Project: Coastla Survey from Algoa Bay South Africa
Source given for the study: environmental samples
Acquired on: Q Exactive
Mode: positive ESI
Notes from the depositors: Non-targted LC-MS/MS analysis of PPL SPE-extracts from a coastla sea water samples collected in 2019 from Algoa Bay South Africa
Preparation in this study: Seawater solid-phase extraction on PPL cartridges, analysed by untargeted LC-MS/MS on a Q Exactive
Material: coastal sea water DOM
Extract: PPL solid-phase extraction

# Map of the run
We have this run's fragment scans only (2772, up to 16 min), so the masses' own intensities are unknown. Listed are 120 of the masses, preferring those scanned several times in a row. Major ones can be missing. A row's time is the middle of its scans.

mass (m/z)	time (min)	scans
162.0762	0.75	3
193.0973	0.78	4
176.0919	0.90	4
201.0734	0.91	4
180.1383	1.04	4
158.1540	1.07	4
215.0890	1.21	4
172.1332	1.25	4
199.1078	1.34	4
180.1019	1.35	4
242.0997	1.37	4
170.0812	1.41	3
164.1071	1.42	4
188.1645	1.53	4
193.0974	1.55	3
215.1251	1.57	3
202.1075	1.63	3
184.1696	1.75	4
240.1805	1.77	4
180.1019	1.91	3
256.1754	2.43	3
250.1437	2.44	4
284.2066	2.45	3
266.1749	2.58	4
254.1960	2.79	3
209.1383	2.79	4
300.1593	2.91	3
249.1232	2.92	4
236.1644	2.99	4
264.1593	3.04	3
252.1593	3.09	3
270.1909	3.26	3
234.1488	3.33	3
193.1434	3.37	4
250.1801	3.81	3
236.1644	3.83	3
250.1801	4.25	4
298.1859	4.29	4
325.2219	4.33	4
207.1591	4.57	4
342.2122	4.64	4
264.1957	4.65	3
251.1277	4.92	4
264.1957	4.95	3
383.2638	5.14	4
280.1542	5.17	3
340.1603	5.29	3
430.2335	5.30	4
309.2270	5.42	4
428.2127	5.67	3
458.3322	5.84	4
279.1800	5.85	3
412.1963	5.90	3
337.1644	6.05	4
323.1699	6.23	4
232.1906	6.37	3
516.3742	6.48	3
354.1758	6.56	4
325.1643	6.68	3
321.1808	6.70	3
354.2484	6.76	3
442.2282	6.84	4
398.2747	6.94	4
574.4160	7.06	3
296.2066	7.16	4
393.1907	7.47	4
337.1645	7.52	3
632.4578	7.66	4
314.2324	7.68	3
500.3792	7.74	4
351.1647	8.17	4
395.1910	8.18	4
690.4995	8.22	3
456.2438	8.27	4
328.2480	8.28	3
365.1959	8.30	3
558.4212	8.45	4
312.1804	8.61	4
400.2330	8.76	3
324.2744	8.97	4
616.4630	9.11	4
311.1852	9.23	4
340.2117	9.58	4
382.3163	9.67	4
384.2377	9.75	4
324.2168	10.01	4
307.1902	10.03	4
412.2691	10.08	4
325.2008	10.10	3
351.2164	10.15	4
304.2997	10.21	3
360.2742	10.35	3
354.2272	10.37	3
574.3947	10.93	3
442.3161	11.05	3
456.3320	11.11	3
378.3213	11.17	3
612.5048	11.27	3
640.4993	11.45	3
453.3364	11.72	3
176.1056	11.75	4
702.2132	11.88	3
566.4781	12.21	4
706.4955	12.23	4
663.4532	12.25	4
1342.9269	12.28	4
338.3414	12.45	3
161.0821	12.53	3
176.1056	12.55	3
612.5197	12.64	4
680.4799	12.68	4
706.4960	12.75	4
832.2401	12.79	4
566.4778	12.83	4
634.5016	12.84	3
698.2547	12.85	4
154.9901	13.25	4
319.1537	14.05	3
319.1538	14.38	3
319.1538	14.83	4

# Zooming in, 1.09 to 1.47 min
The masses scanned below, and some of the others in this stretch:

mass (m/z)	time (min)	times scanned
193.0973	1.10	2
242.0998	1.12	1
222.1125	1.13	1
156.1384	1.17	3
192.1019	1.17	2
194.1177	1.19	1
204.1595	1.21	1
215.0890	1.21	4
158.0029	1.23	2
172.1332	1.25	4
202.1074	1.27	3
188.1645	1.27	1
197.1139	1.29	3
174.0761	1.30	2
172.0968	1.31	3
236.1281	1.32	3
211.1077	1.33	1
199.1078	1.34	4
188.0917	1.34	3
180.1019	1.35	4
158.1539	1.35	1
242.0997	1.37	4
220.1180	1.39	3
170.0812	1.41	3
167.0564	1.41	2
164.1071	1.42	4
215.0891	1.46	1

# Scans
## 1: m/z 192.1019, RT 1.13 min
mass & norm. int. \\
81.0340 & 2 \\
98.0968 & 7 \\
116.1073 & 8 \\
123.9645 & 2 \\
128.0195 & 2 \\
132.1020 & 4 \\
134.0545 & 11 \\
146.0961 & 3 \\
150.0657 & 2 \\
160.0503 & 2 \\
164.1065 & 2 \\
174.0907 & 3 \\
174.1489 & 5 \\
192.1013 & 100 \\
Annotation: Tentative composition C11H14NO2+.

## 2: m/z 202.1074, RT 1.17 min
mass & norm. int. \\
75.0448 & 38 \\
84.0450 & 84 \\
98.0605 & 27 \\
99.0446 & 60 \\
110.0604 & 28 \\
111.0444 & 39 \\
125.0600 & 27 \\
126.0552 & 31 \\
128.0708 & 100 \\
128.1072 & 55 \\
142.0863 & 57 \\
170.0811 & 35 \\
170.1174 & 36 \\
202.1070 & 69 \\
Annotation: Ion formula C9H16NO4+; adduct and structure open.
Annotated peaks: 202.1070 C9H16NO4+ precursor; 170.0811 C8H12NO3+ loss of CH4O; 142.0863 C7H12NO2+ loss of C2H4O2; 128.1072 C7H14NO+ loss of C2H2O3; 128.0708 C6H10NO2+ loss of C3H6O2; 126.0552 C6H8NO2+ loss of C3H8O2; 125.0600 C7H9O2+ loss of C2H7NO2; 111.0444 C6H7O2+ loss of C3H9NO2; 110.0604 C6H8NO+ loss of C3H8O3; 99.0446 C5H7O2+; 98.0605 C5H8NO+; 84.0450 C4H6NO+; 75.0448 C3H7O2+

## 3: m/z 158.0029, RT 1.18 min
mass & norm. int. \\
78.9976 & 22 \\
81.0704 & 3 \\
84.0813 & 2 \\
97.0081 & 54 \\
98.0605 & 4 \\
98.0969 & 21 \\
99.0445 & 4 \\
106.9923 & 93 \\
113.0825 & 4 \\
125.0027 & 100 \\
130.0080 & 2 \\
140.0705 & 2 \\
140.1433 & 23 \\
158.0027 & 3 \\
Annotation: Formula: undetermined. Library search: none.

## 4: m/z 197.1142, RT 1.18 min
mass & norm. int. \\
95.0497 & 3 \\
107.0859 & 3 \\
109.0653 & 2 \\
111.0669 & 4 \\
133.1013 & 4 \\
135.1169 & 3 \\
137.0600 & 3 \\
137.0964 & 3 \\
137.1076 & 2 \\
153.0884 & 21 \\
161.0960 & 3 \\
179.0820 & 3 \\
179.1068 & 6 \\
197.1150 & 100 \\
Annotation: Tentative composition C7H13N6O+. A better scan would help confirm this.

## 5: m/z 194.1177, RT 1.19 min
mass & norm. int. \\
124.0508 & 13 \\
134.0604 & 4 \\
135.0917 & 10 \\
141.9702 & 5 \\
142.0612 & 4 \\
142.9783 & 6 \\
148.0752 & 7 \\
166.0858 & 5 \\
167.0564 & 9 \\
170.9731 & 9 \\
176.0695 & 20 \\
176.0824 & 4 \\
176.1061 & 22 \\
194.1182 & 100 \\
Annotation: Likely formula C11H15NO2 ([M+H]+, ion C11H16NO2+).

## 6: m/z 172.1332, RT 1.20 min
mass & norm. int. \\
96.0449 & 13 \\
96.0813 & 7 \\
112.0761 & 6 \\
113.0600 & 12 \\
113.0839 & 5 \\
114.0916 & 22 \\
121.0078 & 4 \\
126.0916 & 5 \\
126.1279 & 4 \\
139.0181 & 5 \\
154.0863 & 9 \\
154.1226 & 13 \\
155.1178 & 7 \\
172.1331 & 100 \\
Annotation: Ion formula C9H18NO2+; adduct and structure open.
Annotated peaks: 172.1331 C9H18NO2+ precursor; 154.1226 C9H16NO+ loss of H2O; 126.1279 C8H16N+ loss of CH2O2; 126.0916 C7H12NO+ loss of C2H6O; 114.0916 C6H12NO+ loss of C3H6O; 113.0600 C6H9O2+ loss of C3H9N; 112.0761 C6H10NO+ loss of C3H8O; 96.0813 C6H10N+ loss of C3H8O2

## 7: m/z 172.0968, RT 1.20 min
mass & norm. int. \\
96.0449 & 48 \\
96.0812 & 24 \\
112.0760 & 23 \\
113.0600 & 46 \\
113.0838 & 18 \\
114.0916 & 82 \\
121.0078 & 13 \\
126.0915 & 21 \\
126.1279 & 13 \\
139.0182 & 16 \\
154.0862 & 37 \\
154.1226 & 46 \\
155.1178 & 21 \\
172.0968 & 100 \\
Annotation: Ion formula C8H14NO3+; adduct and structure open.
Annotated peaks: 172.0968 C8H14NO3+ precursor; 154.0862 C8H12NO2+ loss of H2O; 126.0915 C7H12NO+ loss of CH2O2; 114.0916 C6H12NO+ loss of C2H2O2; 113.0600 C6H9O2+ loss of C2H5NO; 112.0760 C6H10NO+ loss of C2H4O2; 96.0812 C6H10N+ loss of C2H4O3; 96.0449 C5H6NO+ loss of C3H8O2

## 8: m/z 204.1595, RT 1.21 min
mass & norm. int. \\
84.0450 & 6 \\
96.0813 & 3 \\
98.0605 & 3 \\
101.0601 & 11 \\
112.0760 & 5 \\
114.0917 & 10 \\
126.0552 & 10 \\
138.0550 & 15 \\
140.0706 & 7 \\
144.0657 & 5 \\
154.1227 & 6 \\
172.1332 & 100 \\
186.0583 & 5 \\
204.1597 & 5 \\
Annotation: Likely formula C10H21NO3 ([M+H]+, ion C10H22NO3+).
Annotated peaks: 204.1597 C10H22NO3+ precursor; 172.1332 C9H18NO2+ loss of CH4O; 154.1227 C9H16NO+; 114.0917 C6H12NO+ loss of C4H10O2; 112.0760 C6H10NO+; 101.0601 C5H9O2+; 84.0450 C4H6NO+

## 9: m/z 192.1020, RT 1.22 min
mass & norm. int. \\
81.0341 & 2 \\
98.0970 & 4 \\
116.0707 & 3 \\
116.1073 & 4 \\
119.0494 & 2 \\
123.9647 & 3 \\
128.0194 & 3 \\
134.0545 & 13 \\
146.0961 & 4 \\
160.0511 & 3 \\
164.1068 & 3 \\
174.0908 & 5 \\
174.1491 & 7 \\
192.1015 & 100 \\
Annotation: Tentative composition C11H14NO2+.

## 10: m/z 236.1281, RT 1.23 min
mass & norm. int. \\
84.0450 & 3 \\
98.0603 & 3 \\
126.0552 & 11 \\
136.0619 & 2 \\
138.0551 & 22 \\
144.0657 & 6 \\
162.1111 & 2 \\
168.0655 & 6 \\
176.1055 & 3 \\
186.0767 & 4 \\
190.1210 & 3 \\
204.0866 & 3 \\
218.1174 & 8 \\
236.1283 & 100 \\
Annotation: Ion formula C13H18NO3+; adduct and structure open.
Annotated peaks: 236.1283 C13H18NO3+ precursor; 218.1174 C13H16NO2+ loss of H2O; 168.0655 C8H10NO3+ loss of C5H8; 144.0657 C6H10NO3+ loss of C7H8; 138.0551 C7H8NO2+ loss of C6H10O; 126.0552 C6H8NO2+; 98.0603 C5H8NO+; 84.0450 C4H6NO+

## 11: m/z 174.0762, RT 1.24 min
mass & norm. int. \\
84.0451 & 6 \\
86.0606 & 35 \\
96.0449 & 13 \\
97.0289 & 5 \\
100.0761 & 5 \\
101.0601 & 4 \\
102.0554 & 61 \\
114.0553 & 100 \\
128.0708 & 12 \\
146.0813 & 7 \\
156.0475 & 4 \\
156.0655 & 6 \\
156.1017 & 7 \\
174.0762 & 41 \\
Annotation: Ion formula C7H12NO4+; adduct and structure open. Class: Carboxylic acids and derivatives.
Annotated peaks: 174.0762 C7H12NO4+ precursor; 156.0655 C7H10NO3+ loss of H2O; 146.0813 C6H12NO3+ loss of CO; 128.0708 C6H10NO2+ loss of CH2O2; 114.0553 C5H8NO2+ loss of C2H4O2; 102.0554 C4H8NO2+ loss of C3H4O2; 101.0601 C5H9O2+ loss of C2H3NO2; 100.0761 C5H10NO+ loss of C2H2O3; 97.0289 C5H5O2+ loss of C2H7NO2; 96.0449 C5H6NO+ loss of C2H6O3; 86.0606 C4H8NO+ loss of C3H4O3; 84.0451 C4H6NO+ loss of C3H6O3

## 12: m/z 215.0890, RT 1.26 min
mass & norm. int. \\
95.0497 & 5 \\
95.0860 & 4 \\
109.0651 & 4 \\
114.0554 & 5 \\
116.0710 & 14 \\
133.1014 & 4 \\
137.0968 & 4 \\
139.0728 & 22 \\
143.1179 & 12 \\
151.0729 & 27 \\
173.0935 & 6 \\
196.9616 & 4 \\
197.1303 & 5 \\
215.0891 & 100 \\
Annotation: Precursor loses CH2O2 + H2O to 151.0729. Formula: undetermined. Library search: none.

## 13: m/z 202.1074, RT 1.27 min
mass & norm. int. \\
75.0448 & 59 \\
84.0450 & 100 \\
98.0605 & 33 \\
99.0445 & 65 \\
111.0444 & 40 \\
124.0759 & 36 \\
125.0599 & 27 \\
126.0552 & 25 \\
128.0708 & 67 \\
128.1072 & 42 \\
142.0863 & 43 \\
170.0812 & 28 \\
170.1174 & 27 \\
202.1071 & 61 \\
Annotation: Ion formula C9H16NO4+; adduct and structure open.
Annotated peaks: 202.1071 C9H16NO4+ precursor; 170.0812 C8H12NO3+ loss of CH4O; 142.0863 C7H12NO2+ loss of C2H4O2; 128.1072 C7H14NO+ loss of C2H2O3; 128.0708 C6H10NO2+ loss of C3H6O2; 126.0552 C6H8NO2+ loss of C3H8O2; 125.0599 C7H9O2+ loss of C2H7NO2; 124.0759 C7H10NO+ loss of C2H6O3; 111.0444 C6H7O2+ loss of C3H9NO2; 99.0445 C5H7O2+; 98.0605 C5H8NO+; 84.0450 C4H6NO+; 75.0448 C3H7O2+
Chance of each structure for C9H17NO5 [M+H-H2O]+: 10% COC1OC(C)C(O)C(NC(C)=O)C1O; 90% other

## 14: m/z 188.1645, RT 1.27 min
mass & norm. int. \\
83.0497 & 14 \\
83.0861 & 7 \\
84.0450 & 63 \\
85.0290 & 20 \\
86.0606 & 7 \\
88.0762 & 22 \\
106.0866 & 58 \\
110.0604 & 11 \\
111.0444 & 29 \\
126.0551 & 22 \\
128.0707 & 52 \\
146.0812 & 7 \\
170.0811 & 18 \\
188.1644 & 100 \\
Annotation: Likely formula C10H21NO2 ([M+H]+, ion C10H22NO2+).
Annotated peaks: 188.1644 C10H22NO2+ precursor; 106.0866 C4H12NO2+ loss of C6H10; 88.0762 C4H10NO+; 86.0606 C4H8NO+; 85.0290 C4H5O2+; 84.0450 C4H6NO+; 83.0861 C6H11+; 83.0497 C5H7O+
Chance of each structure for C10H21NO2 [M+H]+: 13% Cyclohexyldiethanolamine, OCCN(CCO)C1CCCCC1; 87% other

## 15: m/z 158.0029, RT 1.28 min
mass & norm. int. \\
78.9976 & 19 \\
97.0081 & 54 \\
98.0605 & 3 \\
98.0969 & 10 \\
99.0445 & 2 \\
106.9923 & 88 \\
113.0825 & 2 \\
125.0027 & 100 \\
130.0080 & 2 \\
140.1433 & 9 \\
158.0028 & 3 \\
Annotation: Formula: undetermined. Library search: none.

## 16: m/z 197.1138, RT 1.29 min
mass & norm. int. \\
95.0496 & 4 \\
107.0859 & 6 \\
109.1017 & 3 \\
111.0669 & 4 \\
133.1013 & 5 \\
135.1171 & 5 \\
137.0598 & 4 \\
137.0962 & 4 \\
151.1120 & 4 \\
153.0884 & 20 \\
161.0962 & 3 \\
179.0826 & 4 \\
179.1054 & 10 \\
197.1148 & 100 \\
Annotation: Tentative composition C7H13N6O+. A better scan would help confirm this.

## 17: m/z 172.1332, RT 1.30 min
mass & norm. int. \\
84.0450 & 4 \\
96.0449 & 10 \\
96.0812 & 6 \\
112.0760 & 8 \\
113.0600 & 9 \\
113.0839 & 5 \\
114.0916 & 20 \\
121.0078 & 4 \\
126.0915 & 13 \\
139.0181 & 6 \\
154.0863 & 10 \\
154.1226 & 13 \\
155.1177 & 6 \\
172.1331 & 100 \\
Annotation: Likely formula C9H17NO2 ([M+H]+, ion C9H18NO2+).
Annotated peaks: 172.1331 C9H18NO2+ precursor; 154.1226 C9H16NO+ loss of H2O; 126.0915 C7H12NO+ loss of C2H6O; 114.0916 C6H12NO+ loss of C3H6O; 113.0600 C6H9O2+ loss of C3H9N; 112.0760 C6H10NO+ loss of C3H8O; 96.0812 C6H10N+ loss of C3H8O2; 84.0450 C4H6NO+ loss of C5H12O

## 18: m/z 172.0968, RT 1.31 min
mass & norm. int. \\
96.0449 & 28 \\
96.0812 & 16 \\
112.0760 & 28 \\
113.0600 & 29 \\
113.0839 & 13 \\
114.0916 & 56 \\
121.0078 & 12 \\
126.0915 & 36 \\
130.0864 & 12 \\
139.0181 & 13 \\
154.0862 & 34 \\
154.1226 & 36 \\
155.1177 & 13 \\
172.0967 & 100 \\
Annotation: Likely formula C8H13NO3 ([M+H]+, ion C8H14NO3+).
Annotated peaks: 172.0967 C8H14NO3+ precursor; 154.0862 C8H12NO2+ loss of H2O; 130.0864 C6H12NO2+ loss of C2H2O; 126.0915 C7H12NO+ loss of CH2O2; 114.0916 C6H12NO+ loss of C2H2O2; 113.0600 C6H9O2+ loss of C2H5NO; 112.0760 C6H10NO+ loss of C2H4O2; 96.0812 C6H10N+ loss of C2H4O3; 96.0449 C5H6NO+ loss of C3H8O2

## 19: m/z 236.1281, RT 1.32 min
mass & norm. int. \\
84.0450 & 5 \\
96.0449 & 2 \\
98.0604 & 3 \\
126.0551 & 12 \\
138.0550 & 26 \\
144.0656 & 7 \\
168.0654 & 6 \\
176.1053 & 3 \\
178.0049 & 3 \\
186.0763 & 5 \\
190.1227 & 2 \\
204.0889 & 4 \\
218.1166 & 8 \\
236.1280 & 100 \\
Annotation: Ion formula C13H18NO3+; adduct and structure open.
Annotated peaks: 236.1280 C13H18NO3+ precursor; 190.1227 C12H16NO+ loss of CH2O2; 168.0654 C8H10NO3+ loss of C5H8; 144.0656 C6H10NO3+ loss of C7H8; 138.0550 C7H8NO2+ loss of C6H10O; 126.0551 C6H8NO2+; 98.0604 C5H8NO+; 96.0449 C5H6NO+; 84.0450 C4H6NO+

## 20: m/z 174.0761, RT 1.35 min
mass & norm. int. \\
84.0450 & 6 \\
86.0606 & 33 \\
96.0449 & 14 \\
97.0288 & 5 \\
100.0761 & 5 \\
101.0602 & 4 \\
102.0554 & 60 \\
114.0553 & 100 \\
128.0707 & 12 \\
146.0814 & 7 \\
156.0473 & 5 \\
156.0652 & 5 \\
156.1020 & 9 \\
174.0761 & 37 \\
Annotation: Ion formula C7H12NO4+; adduct and structure open. Class: Carboxylic acids and derivatives.
Annotated peaks: 174.0761 C7H12NO4+ precursor; 156.0652 C7H10NO3+ loss of H2O; 146.0814 C6H12NO3+ loss of CO; 128.0707 C6H10NO2+ loss of CH2O2; 114.0553 C5H8NO2+ loss of C2H4O2; 102.0554 C4H8NO2+ loss of C3H4O2; 101.0602 C5H9O2+ loss of C2H3NO2; 100.0761 C5H10NO+ loss of C2H2O3; 97.0288 C5H5O2+ loss of C2H7NO2; 96.0449 C5H6NO+ loss of C2H6O3; 86.0606 C4H8NO+ loss of C3H4O3; 84.0450 C4H6NO+ loss of C3H6O3

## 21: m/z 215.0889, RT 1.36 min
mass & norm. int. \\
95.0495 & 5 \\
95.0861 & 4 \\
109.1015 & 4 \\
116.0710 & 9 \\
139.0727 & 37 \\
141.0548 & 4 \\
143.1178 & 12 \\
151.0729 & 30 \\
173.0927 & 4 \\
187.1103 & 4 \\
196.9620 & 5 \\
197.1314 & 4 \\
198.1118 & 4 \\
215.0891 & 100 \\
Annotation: Likely formula C8H16O5 ([M+Na]+, ion C8H16NaO5+). A better scan would help confirm this.
Annotated peaks: 215.0891 C8H16NaO5+ precursor; 151.0729 C7H12NaO2+ loss of CH2O2 + H2O; 141.0548 C7H9O3+; 139.0727 C6H12NaO2+ loss of C2H4O3; 95.0861 C7H11+; 95.0495 C6H7O+

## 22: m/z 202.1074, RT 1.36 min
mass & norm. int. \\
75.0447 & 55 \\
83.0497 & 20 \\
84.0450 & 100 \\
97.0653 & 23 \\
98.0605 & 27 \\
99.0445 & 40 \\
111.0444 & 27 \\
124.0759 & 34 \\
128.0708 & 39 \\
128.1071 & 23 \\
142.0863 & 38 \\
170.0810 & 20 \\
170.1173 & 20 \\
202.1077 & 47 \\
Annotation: Ion formula C9H16NO4+; adduct and structure open.
Annotated peaks: 202.1077 C9H16NO4+ precursor; 170.0810 C8H12NO3+ loss of CH4O; 142.0863 C7H12NO2+ loss of C2H4O2; 128.1071 C7H14NO+ loss of C2H2O3; 128.0708 C6H10NO2+ loss of C3H6O2; 124.0759 C7H10NO+ loss of C2H6O3; 111.0444 C6H7O2+ loss of C3H9NO2; 99.0445 C5H7O2+; 98.0605 C5H8NO+; 97.0653 C6H9O+; 84.0450 C4H6NO+; 83.0497 C5H7O+; 75.0447 C3H7O2+

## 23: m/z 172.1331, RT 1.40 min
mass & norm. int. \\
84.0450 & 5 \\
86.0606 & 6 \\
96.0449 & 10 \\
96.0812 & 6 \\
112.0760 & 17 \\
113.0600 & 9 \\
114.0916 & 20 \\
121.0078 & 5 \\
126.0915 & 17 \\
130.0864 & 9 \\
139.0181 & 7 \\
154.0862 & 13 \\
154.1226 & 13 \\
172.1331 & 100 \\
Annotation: Likely formula C9H17NO2 ([M+H]+, ion C9H18NO2+).
Annotated peaks: 172.1331 C9H18NO2+ precursor; 154.1226 C9H16NO+ loss of H2O; 130.0864 C6H12NO2+ loss of C3H6; 126.0915 C7H12NO+ loss of C2H6O; 114.0916 C6H12NO+ loss of C3H6O; 113.0600 C6H9O2+ loss of C3H9N; 112.0760 C6H10NO+ loss of C3H8O; 96.0812 C6H10N+ loss of C3H8O2; 86.0606 C4H8NO+ loss of C5H10O; 84.0450 C4H6NO+ loss of C5H12O

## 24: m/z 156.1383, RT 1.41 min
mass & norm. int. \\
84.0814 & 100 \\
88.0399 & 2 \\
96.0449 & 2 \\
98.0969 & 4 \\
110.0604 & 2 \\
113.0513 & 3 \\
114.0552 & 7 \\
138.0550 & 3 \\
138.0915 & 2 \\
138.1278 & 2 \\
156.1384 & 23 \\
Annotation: Likely formula C9H17NO ([M+H]+, ion C9H18NO+).
Annotated peaks: 156.1384 C9H18NO+ precursor; 84.0814 C5H10N+ loss of C4H8O

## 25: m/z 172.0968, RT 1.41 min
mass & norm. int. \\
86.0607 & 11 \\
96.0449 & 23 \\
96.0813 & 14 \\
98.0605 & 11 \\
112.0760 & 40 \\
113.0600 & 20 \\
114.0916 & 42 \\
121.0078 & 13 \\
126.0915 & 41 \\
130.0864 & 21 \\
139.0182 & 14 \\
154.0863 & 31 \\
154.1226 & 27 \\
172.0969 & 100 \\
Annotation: Likely formula C8H13NO3 ([M+H]+, ion C8H14NO3+).
Annotated peaks: 172.0969 C8H14NO3+ precursor; 154.0863 C8H12NO2+ loss of H2O; 130.0864 C6H12NO2+ loss of C2H2O; 126.0915 C7H12NO+ loss of CH2O2; 114.0916 C6H12NO+ loss of C2H2O2; 113.0600 C6H9O2+ loss of C2H5NO; 112.0760 C6H10NO+ loss of C2H4O2; 98.0605 C5H8NO+ loss of C3H6O2; 96.0813 C6H10N+ loss of C2H4O3; 96.0449 C5H6NO+ loss of C3H8O2; 86.0607 C4H8NO+ loss of C4H6O2

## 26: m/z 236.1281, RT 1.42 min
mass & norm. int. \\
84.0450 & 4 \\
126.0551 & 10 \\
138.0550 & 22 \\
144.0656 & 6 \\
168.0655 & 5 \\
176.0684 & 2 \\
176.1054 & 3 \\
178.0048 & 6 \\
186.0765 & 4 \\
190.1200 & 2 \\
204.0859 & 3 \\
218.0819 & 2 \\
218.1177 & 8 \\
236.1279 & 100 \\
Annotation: Ion formula C13H18NO3+; adduct and structure open.
Annotated peaks: 236.1279 C13H18NO3+ precursor; 218.1177 C13H16NO2+ loss of H2O; 168.0655 C8H10NO3+ loss of C5H8; 144.0656 C6H10NO3+ loss of C7H8; 138.0550 C7H8NO2+ loss of C6H10O; 126.0551 C6H8NO2+; 84.0450 C4H6NO+

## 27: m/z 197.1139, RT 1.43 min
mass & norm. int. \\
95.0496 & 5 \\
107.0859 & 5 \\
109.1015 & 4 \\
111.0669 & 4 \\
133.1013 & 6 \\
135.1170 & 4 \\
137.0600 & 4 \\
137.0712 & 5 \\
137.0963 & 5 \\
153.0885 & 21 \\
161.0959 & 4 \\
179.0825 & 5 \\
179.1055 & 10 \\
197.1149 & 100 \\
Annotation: Tentative composition C7H13N6O+. A better scan would help confirm this.

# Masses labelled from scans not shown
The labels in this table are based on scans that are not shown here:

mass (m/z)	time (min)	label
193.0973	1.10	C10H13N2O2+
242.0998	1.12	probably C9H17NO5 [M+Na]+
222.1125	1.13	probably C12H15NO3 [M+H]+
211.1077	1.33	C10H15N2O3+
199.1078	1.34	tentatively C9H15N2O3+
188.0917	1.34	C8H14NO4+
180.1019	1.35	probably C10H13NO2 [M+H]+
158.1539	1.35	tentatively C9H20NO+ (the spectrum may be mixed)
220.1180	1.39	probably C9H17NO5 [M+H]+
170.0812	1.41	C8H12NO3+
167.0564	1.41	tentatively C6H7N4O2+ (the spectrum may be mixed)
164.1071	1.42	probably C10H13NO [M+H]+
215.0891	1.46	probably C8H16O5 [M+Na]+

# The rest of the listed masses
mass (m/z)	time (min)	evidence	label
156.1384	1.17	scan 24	probably C9H17NO [M+H]+
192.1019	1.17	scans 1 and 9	tentatively C11H14NO2+
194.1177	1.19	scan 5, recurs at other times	probably C11H15NO2 [M+H]+ (perhaps background, or a peak's tail)
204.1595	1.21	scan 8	probably C10H21NO3 [M+H]+
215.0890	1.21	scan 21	probably C8H16O5 [M+Na]+
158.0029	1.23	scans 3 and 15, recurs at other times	not assigned (perhaps background, or a peak's tail)
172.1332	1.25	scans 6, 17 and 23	probably C9H17NO2 [M+H]+
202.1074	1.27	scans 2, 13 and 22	C9H16NO4+
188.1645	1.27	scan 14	probably C10H21NO2 [M+H]+
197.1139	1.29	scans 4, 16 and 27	tentatively C7H13N6O+
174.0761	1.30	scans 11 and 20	C7H12NO4+
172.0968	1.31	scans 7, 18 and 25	probably C8H13NO3 [M+H]+
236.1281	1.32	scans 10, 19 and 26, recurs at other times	C13H18NO3+ (perhaps background, or a peak's tail)
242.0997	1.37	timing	probably [M+Na]+ of the molecule that gives 220.1180 (C9H17NO5)

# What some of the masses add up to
- At 1.39 min, 2 masses probably come from one molecule, C9H17NO5: 220.1180 [M+H]+ and 242.0997 [M+Na]+.